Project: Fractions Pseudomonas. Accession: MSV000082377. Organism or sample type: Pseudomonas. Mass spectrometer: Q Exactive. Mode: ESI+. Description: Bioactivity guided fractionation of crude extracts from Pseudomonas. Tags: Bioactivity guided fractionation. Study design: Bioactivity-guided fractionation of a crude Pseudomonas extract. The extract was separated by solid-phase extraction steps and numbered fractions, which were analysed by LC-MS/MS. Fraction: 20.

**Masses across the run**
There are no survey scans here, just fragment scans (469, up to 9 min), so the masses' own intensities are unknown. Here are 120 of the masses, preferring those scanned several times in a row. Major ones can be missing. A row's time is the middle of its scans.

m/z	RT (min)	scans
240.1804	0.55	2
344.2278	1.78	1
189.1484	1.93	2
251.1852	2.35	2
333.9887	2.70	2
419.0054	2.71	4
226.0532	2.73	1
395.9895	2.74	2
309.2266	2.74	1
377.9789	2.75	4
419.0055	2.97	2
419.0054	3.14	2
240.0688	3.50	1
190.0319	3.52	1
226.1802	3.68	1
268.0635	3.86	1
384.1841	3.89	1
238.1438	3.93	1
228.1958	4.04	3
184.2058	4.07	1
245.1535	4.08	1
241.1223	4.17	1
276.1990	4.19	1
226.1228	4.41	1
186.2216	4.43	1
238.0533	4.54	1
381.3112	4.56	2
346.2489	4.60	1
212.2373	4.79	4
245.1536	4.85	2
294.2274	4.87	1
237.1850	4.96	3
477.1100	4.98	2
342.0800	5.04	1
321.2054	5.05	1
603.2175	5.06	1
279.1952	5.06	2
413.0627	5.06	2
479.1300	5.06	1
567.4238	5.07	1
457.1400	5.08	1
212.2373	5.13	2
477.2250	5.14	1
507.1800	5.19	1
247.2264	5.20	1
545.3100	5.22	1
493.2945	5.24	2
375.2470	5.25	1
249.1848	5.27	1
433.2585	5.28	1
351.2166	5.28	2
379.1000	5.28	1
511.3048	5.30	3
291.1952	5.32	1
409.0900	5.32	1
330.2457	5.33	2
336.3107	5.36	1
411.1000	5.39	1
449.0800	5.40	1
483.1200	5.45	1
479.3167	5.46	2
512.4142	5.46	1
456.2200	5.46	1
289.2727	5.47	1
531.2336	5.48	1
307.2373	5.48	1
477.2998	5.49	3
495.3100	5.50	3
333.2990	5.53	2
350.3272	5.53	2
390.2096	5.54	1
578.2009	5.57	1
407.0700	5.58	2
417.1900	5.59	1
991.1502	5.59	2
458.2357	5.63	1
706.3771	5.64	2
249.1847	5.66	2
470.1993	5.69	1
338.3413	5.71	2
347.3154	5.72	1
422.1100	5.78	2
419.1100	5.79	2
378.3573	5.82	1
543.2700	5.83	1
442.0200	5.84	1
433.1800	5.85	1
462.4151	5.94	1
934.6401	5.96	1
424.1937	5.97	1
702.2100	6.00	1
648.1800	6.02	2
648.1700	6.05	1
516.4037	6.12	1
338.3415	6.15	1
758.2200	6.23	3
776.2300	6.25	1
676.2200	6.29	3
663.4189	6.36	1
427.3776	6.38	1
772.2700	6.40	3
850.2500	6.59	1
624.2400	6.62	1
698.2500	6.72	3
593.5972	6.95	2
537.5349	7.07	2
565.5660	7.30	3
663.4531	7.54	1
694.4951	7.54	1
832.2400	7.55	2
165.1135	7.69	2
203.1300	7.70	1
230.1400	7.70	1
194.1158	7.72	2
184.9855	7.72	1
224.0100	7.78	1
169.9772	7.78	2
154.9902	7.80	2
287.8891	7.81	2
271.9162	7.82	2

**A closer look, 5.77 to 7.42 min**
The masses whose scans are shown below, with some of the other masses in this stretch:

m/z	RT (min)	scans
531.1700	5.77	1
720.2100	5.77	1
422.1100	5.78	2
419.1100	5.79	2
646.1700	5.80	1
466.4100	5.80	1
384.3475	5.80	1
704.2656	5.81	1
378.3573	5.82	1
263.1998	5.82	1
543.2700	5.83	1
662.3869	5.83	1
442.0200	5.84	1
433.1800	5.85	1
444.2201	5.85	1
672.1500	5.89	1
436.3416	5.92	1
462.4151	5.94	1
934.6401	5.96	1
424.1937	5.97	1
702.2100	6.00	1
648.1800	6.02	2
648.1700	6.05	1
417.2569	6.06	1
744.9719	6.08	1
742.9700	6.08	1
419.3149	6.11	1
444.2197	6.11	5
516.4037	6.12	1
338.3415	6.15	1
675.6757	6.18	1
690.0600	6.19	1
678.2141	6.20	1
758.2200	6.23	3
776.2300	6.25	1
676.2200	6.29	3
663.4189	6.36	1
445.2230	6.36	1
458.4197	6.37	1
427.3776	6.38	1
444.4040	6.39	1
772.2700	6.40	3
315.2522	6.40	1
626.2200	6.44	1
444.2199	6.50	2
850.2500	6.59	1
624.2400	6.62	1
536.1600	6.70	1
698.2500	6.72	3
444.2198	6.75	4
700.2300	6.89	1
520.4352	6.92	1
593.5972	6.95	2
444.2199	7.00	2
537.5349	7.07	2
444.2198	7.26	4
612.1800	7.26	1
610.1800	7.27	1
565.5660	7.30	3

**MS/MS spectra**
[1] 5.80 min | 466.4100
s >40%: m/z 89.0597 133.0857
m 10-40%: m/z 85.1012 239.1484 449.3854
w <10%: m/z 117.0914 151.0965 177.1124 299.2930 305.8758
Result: [M+NH4]+ of C25H52O6; a weak lead is CCCCCCCCCCCCCCCOCCOCCOCCOCCOCCO or something close to it.
Annotated peaks:
m/z 449.3854 C25H53O6+ (loss of NH3)
m/z 239.1484 C10H23O6+
m/z 85.1012 C6H13+

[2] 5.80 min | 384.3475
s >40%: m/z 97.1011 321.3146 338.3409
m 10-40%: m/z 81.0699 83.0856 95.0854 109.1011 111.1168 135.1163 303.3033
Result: Likely formula C23H45NO3 ([M+H]+, ion C23H46NO3+).
Ranked candidates for C23H45NO3 [M+H]+:
23-amino-23-oxotricosanoic acid, NC(=O)CCCCCCCCCCCCCCCCCCCCCC(=O)O 9%
2-amino-8-oxotricosanoic acid, CCCCCCCCCCCCCCCC(=O)CCCCCC(N)C(=O)O 5%
something else 86%
Annotated peaks:
m/z 338.3409 C22H44NO+ (loss of CH2O2)
m/z 321.3146 C22H41O+ (loss of CH5NO2)
m/z 303.3033 C22H39+
m/z 135.1163 C10H15+
m/z 111.1168 C8H15+
m/z 109.1011 C8H13+
m/z 97.1011 C7H13+
m/z 95.0854 C7H11+
m/z 83.0856 C6H11+
m/z 81.0699 C6H9+

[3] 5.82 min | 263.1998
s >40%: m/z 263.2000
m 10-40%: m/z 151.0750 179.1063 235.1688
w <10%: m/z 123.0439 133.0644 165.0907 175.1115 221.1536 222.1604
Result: The ion is C17H27O2+.
Annotated peaks:
m/z 263.2000 C17H27O2+ (precursor)
m/z 235.1688 C15H23O2+ (loss of C2H4)
m/z 221.1536 C14H21O2+ (loss of C3H6)
m/z 179.1063 C11H15O2+ (loss of C6H12)
m/z 175.1115 C12H15O+ (loss of C5H12O)
m/z 165.0907 C10H13O2+ (loss of C7H14)
m/z 151.0750 C9H11O2+
m/z 133.0644 C9H9O+
m/z 123.0439 C7H7O2+

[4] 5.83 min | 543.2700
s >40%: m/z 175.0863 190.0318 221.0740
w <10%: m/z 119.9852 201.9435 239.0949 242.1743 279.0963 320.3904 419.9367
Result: Ranked ion formulas (unconfirmed): C21H43N4O10S+ 0.17. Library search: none.

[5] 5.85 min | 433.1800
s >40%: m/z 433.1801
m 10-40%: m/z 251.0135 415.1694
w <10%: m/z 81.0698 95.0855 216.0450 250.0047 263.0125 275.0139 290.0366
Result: Tentative composition C23H25N6OS+.
Annotated peaks:
m/z 433.1801 C23H25N6OS+ (precursor)
m/z 415.1694 C23H23N6S+ (loss of H2O)
m/z 95.0855 C7H11+
m/z 81.0698 C6H9+

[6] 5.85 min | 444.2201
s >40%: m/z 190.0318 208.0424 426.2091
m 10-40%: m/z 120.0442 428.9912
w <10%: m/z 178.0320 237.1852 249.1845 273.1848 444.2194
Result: Likely formula C25H33NO4S ([M+H]+, ion C25H34NO4S+).
Annotated peaks:
m/z 444.2194 C25H34NO4S+ (precursor)
m/z 426.2091 C25H32NO3S+ (loss of H2O)
m/z 273.1848 C18H25O2+
m/z 208.0424 C10H10NO2S+
m/z 190.0318 C10H8NOS+
m/z 178.0320 C9H8NOS+
m/z 120.0442 C7H6NO+

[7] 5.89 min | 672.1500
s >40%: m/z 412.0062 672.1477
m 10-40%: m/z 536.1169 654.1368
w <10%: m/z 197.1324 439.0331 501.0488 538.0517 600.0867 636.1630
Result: Level 4: C25H24F3N7O12 | [M+H]+.
Annotated peaks:
m/z 672.1477 C25H25F3N7O12+ (precursor)
m/z 654.1368 C25H23F3N7O11+ (loss of H2O)
m/z 538.0517 C21H14F2N3O12+
m/z 501.0488 C18H12F3N4O10+

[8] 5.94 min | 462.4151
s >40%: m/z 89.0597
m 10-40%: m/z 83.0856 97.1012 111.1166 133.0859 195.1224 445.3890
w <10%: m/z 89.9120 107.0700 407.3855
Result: [M+NH4]+ of C26H52O5; a weak lead is 2-[2-[2-(2-octadec-9-enoxyethoxy)ethoxy]ethoxy]ethanol, CCCCCCCCC=CCCCCCCCCOCCOCCOCCOCCO or something close to it.
Annotated peaks:
m/z 445.3890 C26H53O5+ (loss of NH3)
m/z 195.1224 C8H19O5+
m/z 111.1166 C8H15+
m/z 107.0700 C4H11O3+
m/z 97.1012 C7H13+
m/z 83.0856 C6H11+

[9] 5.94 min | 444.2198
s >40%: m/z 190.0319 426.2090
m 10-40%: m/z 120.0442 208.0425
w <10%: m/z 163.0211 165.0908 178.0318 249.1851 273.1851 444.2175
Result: Likely formula C25H33NO4S ([M+H]+, ion C25H34NO4S+).
Annotated peaks:
m/z 444.2175 C25H34NO4S+ (precursor)
m/z 426.2090 C25H32NO3S+ (loss of H2O)
m/z 273.1851 C18H25O2+
m/z 208.0425 C10H10NO2S+
m/z 190.0319 C10H8NOS+
m/z 178.0318 C9H8NOS+
m/z 120.0442 C7H6NO+

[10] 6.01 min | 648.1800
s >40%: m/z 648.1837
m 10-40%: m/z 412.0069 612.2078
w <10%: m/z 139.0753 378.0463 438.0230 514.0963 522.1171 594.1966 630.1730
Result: Formula only (level 4): C29H33ClF3NO10, [M+H]+.
Annotated peaks:
m/z 648.1837 C29H34ClF3NO10+ (precursor)
m/z 630.1730 C29H32ClF3NO9+ (loss of H2O)
m/z 612.2078 C29H33F3NO10+ (loss of HCl)
m/z 594.1966 C29H31F3NO9+
m/z 522.1171 C24H25ClNO10+
m/z 514.0963 C22H19F3NO10+
m/z 438.0230 C18H13ClNO10+
m/z 412.0069 C16H11ClNO10+
m/z 378.0463 C16H12NO10+
m/z 139.0753 C8H11O2+

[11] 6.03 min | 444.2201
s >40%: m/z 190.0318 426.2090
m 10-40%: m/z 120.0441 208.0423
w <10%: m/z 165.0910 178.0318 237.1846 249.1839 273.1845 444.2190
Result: Likely formula C25H33NO4S ([M+H]+, ion C25H34NO4S+).
Annotated peaks:
m/z 444.2190 C25H34NO4S+ (precursor)
m/z 426.2090 C25H32NO3S+ (loss of H2O)
m/z 273.1845 C18H25O2+
m/z 208.0423 C10H10NO2S+
m/z 190.0318 C10H8NOS+
m/z 178.0318 C9H8NOS+
m/z 120.0441 C7H6NO+

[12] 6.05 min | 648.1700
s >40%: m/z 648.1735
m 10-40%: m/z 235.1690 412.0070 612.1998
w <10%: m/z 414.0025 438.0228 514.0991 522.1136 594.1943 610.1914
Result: Formula: undetermined. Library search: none.

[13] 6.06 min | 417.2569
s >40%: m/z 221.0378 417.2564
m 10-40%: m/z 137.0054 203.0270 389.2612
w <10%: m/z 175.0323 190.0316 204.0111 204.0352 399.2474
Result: Likely formula C24H36N2O2S ([M+H]+, ion C24H37N2O2S+).
Annotated peaks:
m/z 417.2564 C24H37N2O2S+ (precursor)
m/z 399.2474 C24H35N2OS+ (loss of H2O)
m/z 389.2612 C23H37N2OS+ (loss of CO)
m/z 203.0270 C10H7N2OS+
m/z 190.0316 C10H8NOS+
m/z 175.0323 C9H7N2S+
m/z 137.0054 C7H5OS+

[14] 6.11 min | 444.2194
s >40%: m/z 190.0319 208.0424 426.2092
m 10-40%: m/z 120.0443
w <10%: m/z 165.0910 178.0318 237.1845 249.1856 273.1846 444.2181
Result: Likely formula C25H33NO4S ([M+H]+, ion C25H34NO4S+).
Annotated peaks:
m/z 444.2181 C25H34NO4S+ (precursor)
m/z 426.2092 C25H32NO3S+ (loss of H2O)
m/z 273.1846 C18H25O2+
m/z 208.0424 C10H10NO2S+
m/z 190.0319 C10H8NOS+
m/z 178.0318 C9H8NOS+
m/z 120.0443 C7H6NO+

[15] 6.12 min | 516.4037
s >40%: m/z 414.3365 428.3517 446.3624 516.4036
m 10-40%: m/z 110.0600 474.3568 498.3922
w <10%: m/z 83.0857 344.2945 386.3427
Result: Tentative composition C32H54NO4+.
Annotated peaks:
m/z 516.4036 C32H54NO4+ (precursor)
m/z 498.3922 C32H52NO3+ (loss of H2O)
m/z 474.3568 C29H48NO4+ (loss of C3H6)
m/z 446.3624 C28H48NO3+ (loss of C4H6O)
m/z 428.3517 C28H46NO2+ (loss of C4H8O2)
m/z 414.3365 C27H44NO2+
m/z 386.3427 C26H44NO+
m/z 344.2945 C23H38NO+
m/z 110.0600 C6H8NO+
m/z 83.0857 C6H11+

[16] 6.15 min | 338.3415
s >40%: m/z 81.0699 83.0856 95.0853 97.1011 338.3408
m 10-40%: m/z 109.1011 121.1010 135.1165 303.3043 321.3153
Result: The ion is C22H44NO+. Likely class: Fatty Acyls. May be an in-source fragment.
Annotated peaks:
m/z 338.3408 C22H44NO+ (precursor)
m/z 321.3153 C22H41O+ (loss of NH3)
m/z 303.3043 C22H39+ (loss of H2O + NH3)
m/z 135.1165 C10H15+
m/z 121.1010 C9H13+
m/z 109.1011 C8H13+
m/z 97.1011 C7H13+
m/z 95.0853 C7H11+
m/z 83.0856 C6H11+
m/z 81.0699 C6H9+

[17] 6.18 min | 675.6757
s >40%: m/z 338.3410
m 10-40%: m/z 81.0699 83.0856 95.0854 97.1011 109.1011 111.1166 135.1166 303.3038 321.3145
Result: The ion is C44H87N2O2+.
Annotated peaks:
m/z 338.3410 C22H44NO+
m/z 321.3145 C22H41O+
m/z 303.3038 C22H39+
m/z 135.1166 C10H15+
m/z 111.1166 C8H15+
m/z 109.1011 C8H13+
m/z 97.1011 C7H13+
m/z 95.0854 C7H11+
m/z 83.0856 C6H11+
m/z 81.0699 C6H9+

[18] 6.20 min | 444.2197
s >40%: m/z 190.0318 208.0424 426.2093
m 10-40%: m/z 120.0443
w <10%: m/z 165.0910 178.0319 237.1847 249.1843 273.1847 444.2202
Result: Likely formula C25H33NO4S ([M+H]+, ion C25H34NO4S+).
Annotated peaks:
m/z 444.2202 C25H34NO4S+ (precursor)
m/z 426.2093 C25H32NO3S+ (loss of H2O)
m/z 273.1847 C18H25O2+
m/z 208.0424 C10H10NO2S+
m/z 190.0318 C10H8NOS+
m/z 178.0319 C9H8NOS+
m/z 120.0443 C7H6NO+

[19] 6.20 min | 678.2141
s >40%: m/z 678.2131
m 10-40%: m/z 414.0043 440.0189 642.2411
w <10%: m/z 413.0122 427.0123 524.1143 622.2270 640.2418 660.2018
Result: Precursor loses H2O to 660.2018. Formula: undetermined. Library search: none.

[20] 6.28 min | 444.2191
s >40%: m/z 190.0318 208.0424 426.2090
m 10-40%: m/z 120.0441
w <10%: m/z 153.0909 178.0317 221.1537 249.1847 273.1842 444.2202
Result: Likely formula C25H33NO4S ([M+H]+, ion C25H34NO4S+).
Annotated peaks:
m/z 444.2202 C25H34NO4S+ (precursor)
m/z 426.2090 C25H32NO3S+ (loss of H2O)
m/z 273.1842 C18H25O2+
m/z 208.0424 C10H10NO2S+
m/z 190.0318 C10H8NOS+
m/z 178.0317 C9H8NOS+
m/z 120.0441 C7H6NO+

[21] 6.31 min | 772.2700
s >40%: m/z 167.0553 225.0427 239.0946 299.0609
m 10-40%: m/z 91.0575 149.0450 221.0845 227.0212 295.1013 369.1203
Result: Reads as siloxane background ion.

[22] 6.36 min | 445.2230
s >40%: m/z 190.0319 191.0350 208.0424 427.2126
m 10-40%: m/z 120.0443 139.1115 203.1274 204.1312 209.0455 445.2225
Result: Tentative composition C25H34NO4S+. The selected precursor is its M+1 isotope peak.

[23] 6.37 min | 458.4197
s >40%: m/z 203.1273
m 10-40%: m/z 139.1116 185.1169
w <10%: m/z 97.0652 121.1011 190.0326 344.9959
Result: Tentative composition C27H56NO4+. Likely class: Fatty Acyls.
Annotated peaks:
m/z 203.1273 C10H19O4+
m/z 185.1169 C10H17O3+
m/z 139.1116 C9H15O+
m/z 121.1011 C9H13+
m/z 97.0652 C6H9O+

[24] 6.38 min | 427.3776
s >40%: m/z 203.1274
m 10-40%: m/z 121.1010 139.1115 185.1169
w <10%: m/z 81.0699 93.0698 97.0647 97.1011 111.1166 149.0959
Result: Likely formula C26H50O4 ([M+H]+, ion C26H51O4+). Likely class: Fatty Acyls.
Ranked candidates for C26H50O4 [M+H]+:
bis (2ethylhexyl) sebacate, CCCCC(CC)COC(=O)CCCCCCCCC(=O)OCC(CC)CCCC 23%
Dioctyl sebacate, CCCCCCCCOC(=O)CCCCCCCCC(=O)OCCCCCCCC 9%
10-O-(2-ethylhexyl) 1-O-octyl decanedioate, CCCCCCCCOC(=O)CCCCCCCCC(=O)OCC(CC)CCCC 5%
bis(6-methylheptyl) decanedioate, CC(C)CCCCCOC(=O)CCCCCCCCC(=O)OCCCCCC(C)C 4%
something else 59%
Annotated peaks:
m/z 203.1274 C10H19O4+
m/z 185.1169 C10H17O3+
m/z 149.0959 C10H13O+
m/z 139.1115 C9H15O+
m/z 121.1010 C9H13+
m/z 97.1011 C7H13+
m/z 93.0698 C7H9+
m/z 81.0699 C6H9+

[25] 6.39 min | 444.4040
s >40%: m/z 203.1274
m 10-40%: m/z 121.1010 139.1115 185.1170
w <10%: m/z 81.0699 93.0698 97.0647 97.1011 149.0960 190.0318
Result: Comes out with scan 24, and together they fit one molecule, C26H50O4, as [M+H]+ there and [M+NH4]+ here. That would make the ion C26H54NO4+.
Ranked candidates for C26H50O4 [M+NH4]+:
Dioctyl sebacate, CCCCCCCCOC(=O)CCCCCCCCC(=O)OCCCCCCCC 27%
dioctan-3-yl decanedioate, CCCCCC(CC)OC(=O)CCCCCCCCC(=O)OC(CC)CCCCC 6%
10-O-octan-3-yl 1-O-octyl decanedioate, CCCCCCCCOC(=O)CCCCCCCCC(=O)OC(CC)CCCCC 5%
bis (2ethylhexyl) sebacate, CCCCC(CC)COC(=O)CCCCCCCCC(=O)OCC(CC)CCCC 5%
dioctan-2-yl decanedioate, CCCCCCC(C)OC(=O)CCCCCCCCC(=O)OC(C)CCCCCC 4%
something else 53%
Annotated peaks:
m/z 203.1274 C10H19O4+
m/z 185.1170 C10H17O3+
m/z 149.0960 C10H13O+
m/z 139.1115 C9H15O+
m/z 121.1010 C9H13+
m/z 81.0699 C6H9+

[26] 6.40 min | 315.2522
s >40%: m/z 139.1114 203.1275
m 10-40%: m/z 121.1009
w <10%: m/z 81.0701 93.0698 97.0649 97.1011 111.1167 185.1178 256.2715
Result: Formula C18H34O4, ion [M+H]+. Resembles Dibutyl sebacate (CCCCOC(=O)CCCCCCCCC(=O)OCCCC) but not peak for peak; possibly an isomer.
Annotated peaks:
m/z 203.1275 C10H19O4+
m/z 185.1178 C10H17O3+
m/z 139.1114 C9H15O+
m/z 121.1009 C9H13+
m/z 111.1167 C8H15+
m/z 97.1011 C7H13+
m/z 97.0649 C6H9O+
m/z 93.0698 C7H9+
m/z 81.0701 C6H9+

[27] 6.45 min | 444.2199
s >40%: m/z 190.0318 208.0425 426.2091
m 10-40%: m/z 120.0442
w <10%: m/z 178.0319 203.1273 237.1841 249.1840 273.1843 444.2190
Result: Likely formula C25H33NO4S ([M+H]+, ion C25H34NO4S+).
Annotated peaks:
m/z 444.2190 C25H34NO4S+ (precursor)
m/z 426.2091 C25H32NO3S+ (loss of H2O)
m/z 273.1843 C18H25O2+
m/z 208.0425 C10H10NO2S+
m/z 203.1273 C10H19O4+
m/z 190.0318 C10H8NOS+
m/z 178.0319 C9H8NOS+
m/z 120.0442 C7H6NO+

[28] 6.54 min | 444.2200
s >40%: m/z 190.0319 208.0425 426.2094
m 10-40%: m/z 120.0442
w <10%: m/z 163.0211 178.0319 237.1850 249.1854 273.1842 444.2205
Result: Likely formula C25H33NO4S ([M+H]+, ion C25H34NO4S+).
Annotated peaks:
m/z 444.2205 C25H34NO4S+ (precursor)
m/z 426.2094 C25H32NO3S+ (loss of H2O)
m/z 273.1842 C18H25O2+
m/z 208.0425 C10H10NO2S+
m/z 190.0319 C10H8NOS+
m/z 178.0319 C9H8NOS+
m/z 120.0442 C7H6NO+

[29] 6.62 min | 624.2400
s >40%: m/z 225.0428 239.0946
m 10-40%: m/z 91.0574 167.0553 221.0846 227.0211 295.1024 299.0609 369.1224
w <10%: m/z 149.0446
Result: Reads as siloxane background ion.

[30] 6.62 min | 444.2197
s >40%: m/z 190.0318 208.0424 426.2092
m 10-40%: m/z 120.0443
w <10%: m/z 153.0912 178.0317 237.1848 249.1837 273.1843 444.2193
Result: Likely formula C25H33NO4S ([M+H]+, ion C25H34NO4S+).
Annotated peaks:
m/z 444.2193 C25H34NO4S+ (precursor)
m/z 426.2092 C25H32NO3S+ (loss of H2O)
m/z 273.1843 C18H25O2+
m/z 208.0424 C10H10NO2S+
m/z 190.0318 C10H8NOS+
m/z 178.0317 C9H8NOS+
m/z 120.0443 C7H6NO+

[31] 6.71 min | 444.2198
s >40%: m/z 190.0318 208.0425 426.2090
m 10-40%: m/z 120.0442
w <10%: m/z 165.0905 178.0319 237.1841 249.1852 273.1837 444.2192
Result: Likely formula C25H33NO4S ([M+H]+, ion C25H34NO4S+).
Annotated peaks:
m/z 444.2192 C25H34NO4S+ (precursor)
m/z 426.2090 C25H32NO3S+ (loss of H2O)
m/z 273.1837 C18H25O2+
m/z 208.0425 C10H10NO2S+
m/z 190.0318 C10H8NOS+
m/z 178.0319 C9H8NOS+
m/z 120.0442 C7H6NO+

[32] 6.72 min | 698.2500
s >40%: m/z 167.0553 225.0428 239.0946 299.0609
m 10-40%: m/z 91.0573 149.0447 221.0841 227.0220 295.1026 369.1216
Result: Reads as siloxane background ion.

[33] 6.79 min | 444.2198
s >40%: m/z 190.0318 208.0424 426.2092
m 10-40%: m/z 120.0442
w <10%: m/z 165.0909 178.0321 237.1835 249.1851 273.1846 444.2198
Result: Likely formula C25H33NO4S ([M+H]+, ion C25H34NO4S+).
Annotated peaks:
m/z 444.2198 C25H34NO4S+ (precursor)
m/z 426.2092 C25H32NO3S+ (loss of H2O)
m/z 273.1846 C18H25O2+
m/z 208.0424 C10H10NO2S+
m/z 190.0318 C10H8NOS+
m/z 178.0321 C9H8NOS+
m/z 120.0442 C7H6NO+

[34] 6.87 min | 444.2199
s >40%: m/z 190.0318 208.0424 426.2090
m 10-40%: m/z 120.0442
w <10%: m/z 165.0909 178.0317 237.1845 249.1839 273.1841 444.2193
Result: Likely formula C25H33NO4S ([M+H]+, ion C25H34NO4S+).
Annotated peaks:
m/z 444.2193 C25H34NO4S+ (precursor)
m/z 426.2090 C25H32NO3S+ (loss of H2O)
m/z 273.1841 C18H25O2+
m/z 249.1839 C16H25O2+
m/z 208.0424 C10H10NO2S+
m/z 190.0318 C10H8NOS+
m/z 178.0317 C9H8NOS+
m/z 120.0442 C7H6NO+

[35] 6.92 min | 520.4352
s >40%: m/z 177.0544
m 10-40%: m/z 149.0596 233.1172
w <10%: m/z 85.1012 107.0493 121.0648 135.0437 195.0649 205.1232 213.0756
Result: Likely formula C32H54O4 ([M+NH4]+, ion C32H58NO4+).
Annotated peaks:
m/z 233.1172 C14H17O3+
m/z 195.0649 C10H11O4+
m/z 177.0544 C10H9O3+
m/z 149.0596 C9H9O2+
m/z 135.0437 C8H7O2+
m/z 107.0493 C7H7O+

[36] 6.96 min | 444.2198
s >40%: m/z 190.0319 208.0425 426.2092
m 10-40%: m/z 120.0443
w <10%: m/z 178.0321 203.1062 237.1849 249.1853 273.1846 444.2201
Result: Likely formula C25H33NO4S ([M+H]+, ion C25H34NO4S+).
Annotated peaks:
m/z 444.2201 C25H34NO4S+ (precursor)
m/z 426.2092 C25H32NO3S+ (loss of H2O)
m/z 273.1846 C18H25O2+
m/z 208.0425 C10H10NO2S+
m/z 190.0319 C10H8NOS+
m/z 178.0321 C9H8NOS+
m/z 120.0443 C7H6NO+

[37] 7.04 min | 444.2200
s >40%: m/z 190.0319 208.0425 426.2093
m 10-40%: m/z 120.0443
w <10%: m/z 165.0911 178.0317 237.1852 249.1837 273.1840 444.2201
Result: Likely formula C25H33NO4S ([M+H]+, ion C25H34NO4S+).
Annotated peaks:
m/z 444.2201 C25H34NO4S+ (precursor)
m/z 426.2093 C25H32NO3S+ (loss of H2O)
m/z 273.1840 C18H25O2+
m/z 208.0425 C10H10NO2S+
m/z 190.0319 C10H8NOS+
m/z 178.0317 C9H8NOS+
m/z 120.0443 C7H6NO+

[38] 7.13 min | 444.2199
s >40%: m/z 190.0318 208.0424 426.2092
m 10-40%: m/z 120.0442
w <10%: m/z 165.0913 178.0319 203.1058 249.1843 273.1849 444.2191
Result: Likely formula C25H33NO4S ([M+H]+, ion C25H34NO4S+).
Annotated peaks:
m/z 444.2191 C25H34NO4S+ (precursor)
m/z 426.2092 C25H32NO3S+ (loss of H2O)
m/z 273.1849 C18H25O2+
m/z 208.0424 C10H10NO2S+
m/z 190.0318 C10H8NOS+
m/z 178.0319 C9H8NOS+
m/z 120.0442 C7H6NO+

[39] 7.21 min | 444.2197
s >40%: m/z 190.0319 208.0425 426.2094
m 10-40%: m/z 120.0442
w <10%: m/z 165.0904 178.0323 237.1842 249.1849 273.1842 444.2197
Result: Likely formula C25H33NO4S ([M+H]+, ion C25H34NO4S+).
Annotated peaks:
m/z 444.2197 C25H34NO4S+ (precursor)
m/z 426.2094 C25H32NO3S+ (loss of H2O)
m/z 273.1842 C18H25O2+
m/z 208.0425 C10H10NO2S+
m/z 190.0319 C10H8NOS+
m/z 178.0323 C9H8NOS+
m/z 120.0442 C7H6NO+

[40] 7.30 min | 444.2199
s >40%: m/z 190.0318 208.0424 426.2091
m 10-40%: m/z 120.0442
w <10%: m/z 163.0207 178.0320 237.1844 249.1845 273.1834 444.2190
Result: Likely formula C25H33NO4S ([M+H]+, ion C25H34NO4S+).
Annotated peaks:
m/z 444.2190 C25H34NO4S+ (precursor)
m/z 426.2091 C25H32NO3S+ (loss of H2O)
m/z 273.1834 C18H25O2+
m/z 249.1845 C16H25O2+
m/z 208.0424 C10H10NO2S+
m/z 190.0318 C10H8NOS+
m/z 178.0320 C9H8NOS+
m/z 120.0442 C7H6NO+

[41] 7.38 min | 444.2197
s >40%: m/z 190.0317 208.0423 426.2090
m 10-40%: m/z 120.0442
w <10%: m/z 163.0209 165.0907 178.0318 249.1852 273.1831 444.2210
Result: Likely formula C25H33NO4S ([M+H]+, ion C25H34NO4S+).
Annotated peaks:
m/z 444.2210 C25H34NO4S+ (precursor)
m/z 426.2090 C25H32NO3S+ (loss of H2O)
m/z 208.0423 C10H10NO2S+
m/z 190.0317 C10H8NOS+
m/z 178.0318 C9H8NOS+
m/z 120.0442 C7H6NO+

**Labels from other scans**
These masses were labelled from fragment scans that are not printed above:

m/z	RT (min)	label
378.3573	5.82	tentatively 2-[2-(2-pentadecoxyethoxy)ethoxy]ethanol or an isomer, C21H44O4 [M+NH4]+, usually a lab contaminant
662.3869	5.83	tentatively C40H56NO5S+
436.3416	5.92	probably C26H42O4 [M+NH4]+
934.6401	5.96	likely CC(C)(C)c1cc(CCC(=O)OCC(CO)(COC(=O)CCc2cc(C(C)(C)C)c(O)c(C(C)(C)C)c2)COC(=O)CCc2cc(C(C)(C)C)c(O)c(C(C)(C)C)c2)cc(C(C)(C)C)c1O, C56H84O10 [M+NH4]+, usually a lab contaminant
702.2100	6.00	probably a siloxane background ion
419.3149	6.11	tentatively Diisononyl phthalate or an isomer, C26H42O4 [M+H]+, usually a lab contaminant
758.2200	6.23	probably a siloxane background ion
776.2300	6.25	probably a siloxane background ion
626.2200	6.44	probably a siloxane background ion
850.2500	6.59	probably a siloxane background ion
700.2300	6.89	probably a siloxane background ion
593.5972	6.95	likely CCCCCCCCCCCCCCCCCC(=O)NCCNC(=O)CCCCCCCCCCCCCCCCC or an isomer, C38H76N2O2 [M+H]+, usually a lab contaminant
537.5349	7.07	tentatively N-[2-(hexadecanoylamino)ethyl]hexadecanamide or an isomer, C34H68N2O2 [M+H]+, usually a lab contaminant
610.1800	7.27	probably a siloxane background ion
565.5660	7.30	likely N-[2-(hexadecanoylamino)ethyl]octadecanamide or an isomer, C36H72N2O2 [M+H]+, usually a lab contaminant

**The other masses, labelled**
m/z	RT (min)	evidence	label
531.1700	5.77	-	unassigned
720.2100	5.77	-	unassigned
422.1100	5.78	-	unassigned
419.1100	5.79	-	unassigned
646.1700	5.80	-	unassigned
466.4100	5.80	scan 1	tentatively CCCCCCCCCCCCCCCOCCOCCOCCOCCOCCO or an isomer, C25H52O6 [M+NH4]+, usually a lab contaminant
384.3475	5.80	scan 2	probably C23H45NO3 [M+H]+
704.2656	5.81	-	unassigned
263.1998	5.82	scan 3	C17H27O2+
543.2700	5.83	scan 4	unassigned
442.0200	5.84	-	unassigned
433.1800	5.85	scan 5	tentatively C23H25N6OS+
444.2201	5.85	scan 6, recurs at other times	probably C25H33NO4S [M+H]+ (perhaps background, or a peak's tail)
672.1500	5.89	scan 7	probably C25H24F3N7O12 [M+H]+
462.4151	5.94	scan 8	tentatively 2-[2-[2-(2-octadec-9-enoxyethoxy)ethoxy]ethoxy]ethanol or an isomer, C26H52O5 [M+NH4]+, usually a lab contaminant
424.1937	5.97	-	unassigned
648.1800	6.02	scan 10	probably C29H33ClF3NO10 [M+H]+
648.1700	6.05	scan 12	unassigned
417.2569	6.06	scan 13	probably C24H36N2O2S [M+H]+
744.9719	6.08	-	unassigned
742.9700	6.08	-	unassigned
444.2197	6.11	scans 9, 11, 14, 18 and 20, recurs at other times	probably C25H33NO4S [M+H]+ (perhaps background, or a peak's tail)
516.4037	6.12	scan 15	tentatively C32H54NO4+
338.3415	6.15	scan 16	C22H44NO+
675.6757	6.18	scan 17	C44H87N2O2+
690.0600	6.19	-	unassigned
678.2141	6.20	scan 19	unassigned
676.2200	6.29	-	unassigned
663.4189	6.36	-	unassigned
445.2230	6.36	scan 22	perhaps an isotope peak of C25H34NO4S+
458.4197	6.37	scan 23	tentatively C27H56NO4+
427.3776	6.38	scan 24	probably C26H50O4 [M+H]+
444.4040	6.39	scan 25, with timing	probably [M+NH4]+ of the molecule that gives 427.3776 (C26H50O4)
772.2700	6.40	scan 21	probably a siloxane background ion
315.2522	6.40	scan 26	tentatively Dibutyl sebacate or an isomer, C18H34O4 [M+H]+, usually a lab contaminant
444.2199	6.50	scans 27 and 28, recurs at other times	probably C25H33NO4S [M+H]+ (perhaps background, or a peak's tail)
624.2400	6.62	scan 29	probably a siloxane background ion
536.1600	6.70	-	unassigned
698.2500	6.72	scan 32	probably a siloxane background ion
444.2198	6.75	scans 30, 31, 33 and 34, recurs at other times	probably C25H33NO4S [M+H]+ (perhaps background, or a peak's tail)
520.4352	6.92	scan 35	probably C32H54O4 [M+NH4]+
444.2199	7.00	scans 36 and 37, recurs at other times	probably C25H33NO4S [M+H]+ (perhaps background, or a peak's tail)
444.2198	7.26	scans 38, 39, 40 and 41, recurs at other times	probably C25H33NO4S [M+H]+ (perhaps background, or a peak's tail)
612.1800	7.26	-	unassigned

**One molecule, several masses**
- At 6.38 min, 2 masses probably come from one molecule, C26H50O4: 427.3776 [M+H]+ and 444.4040 [M+NH4]+.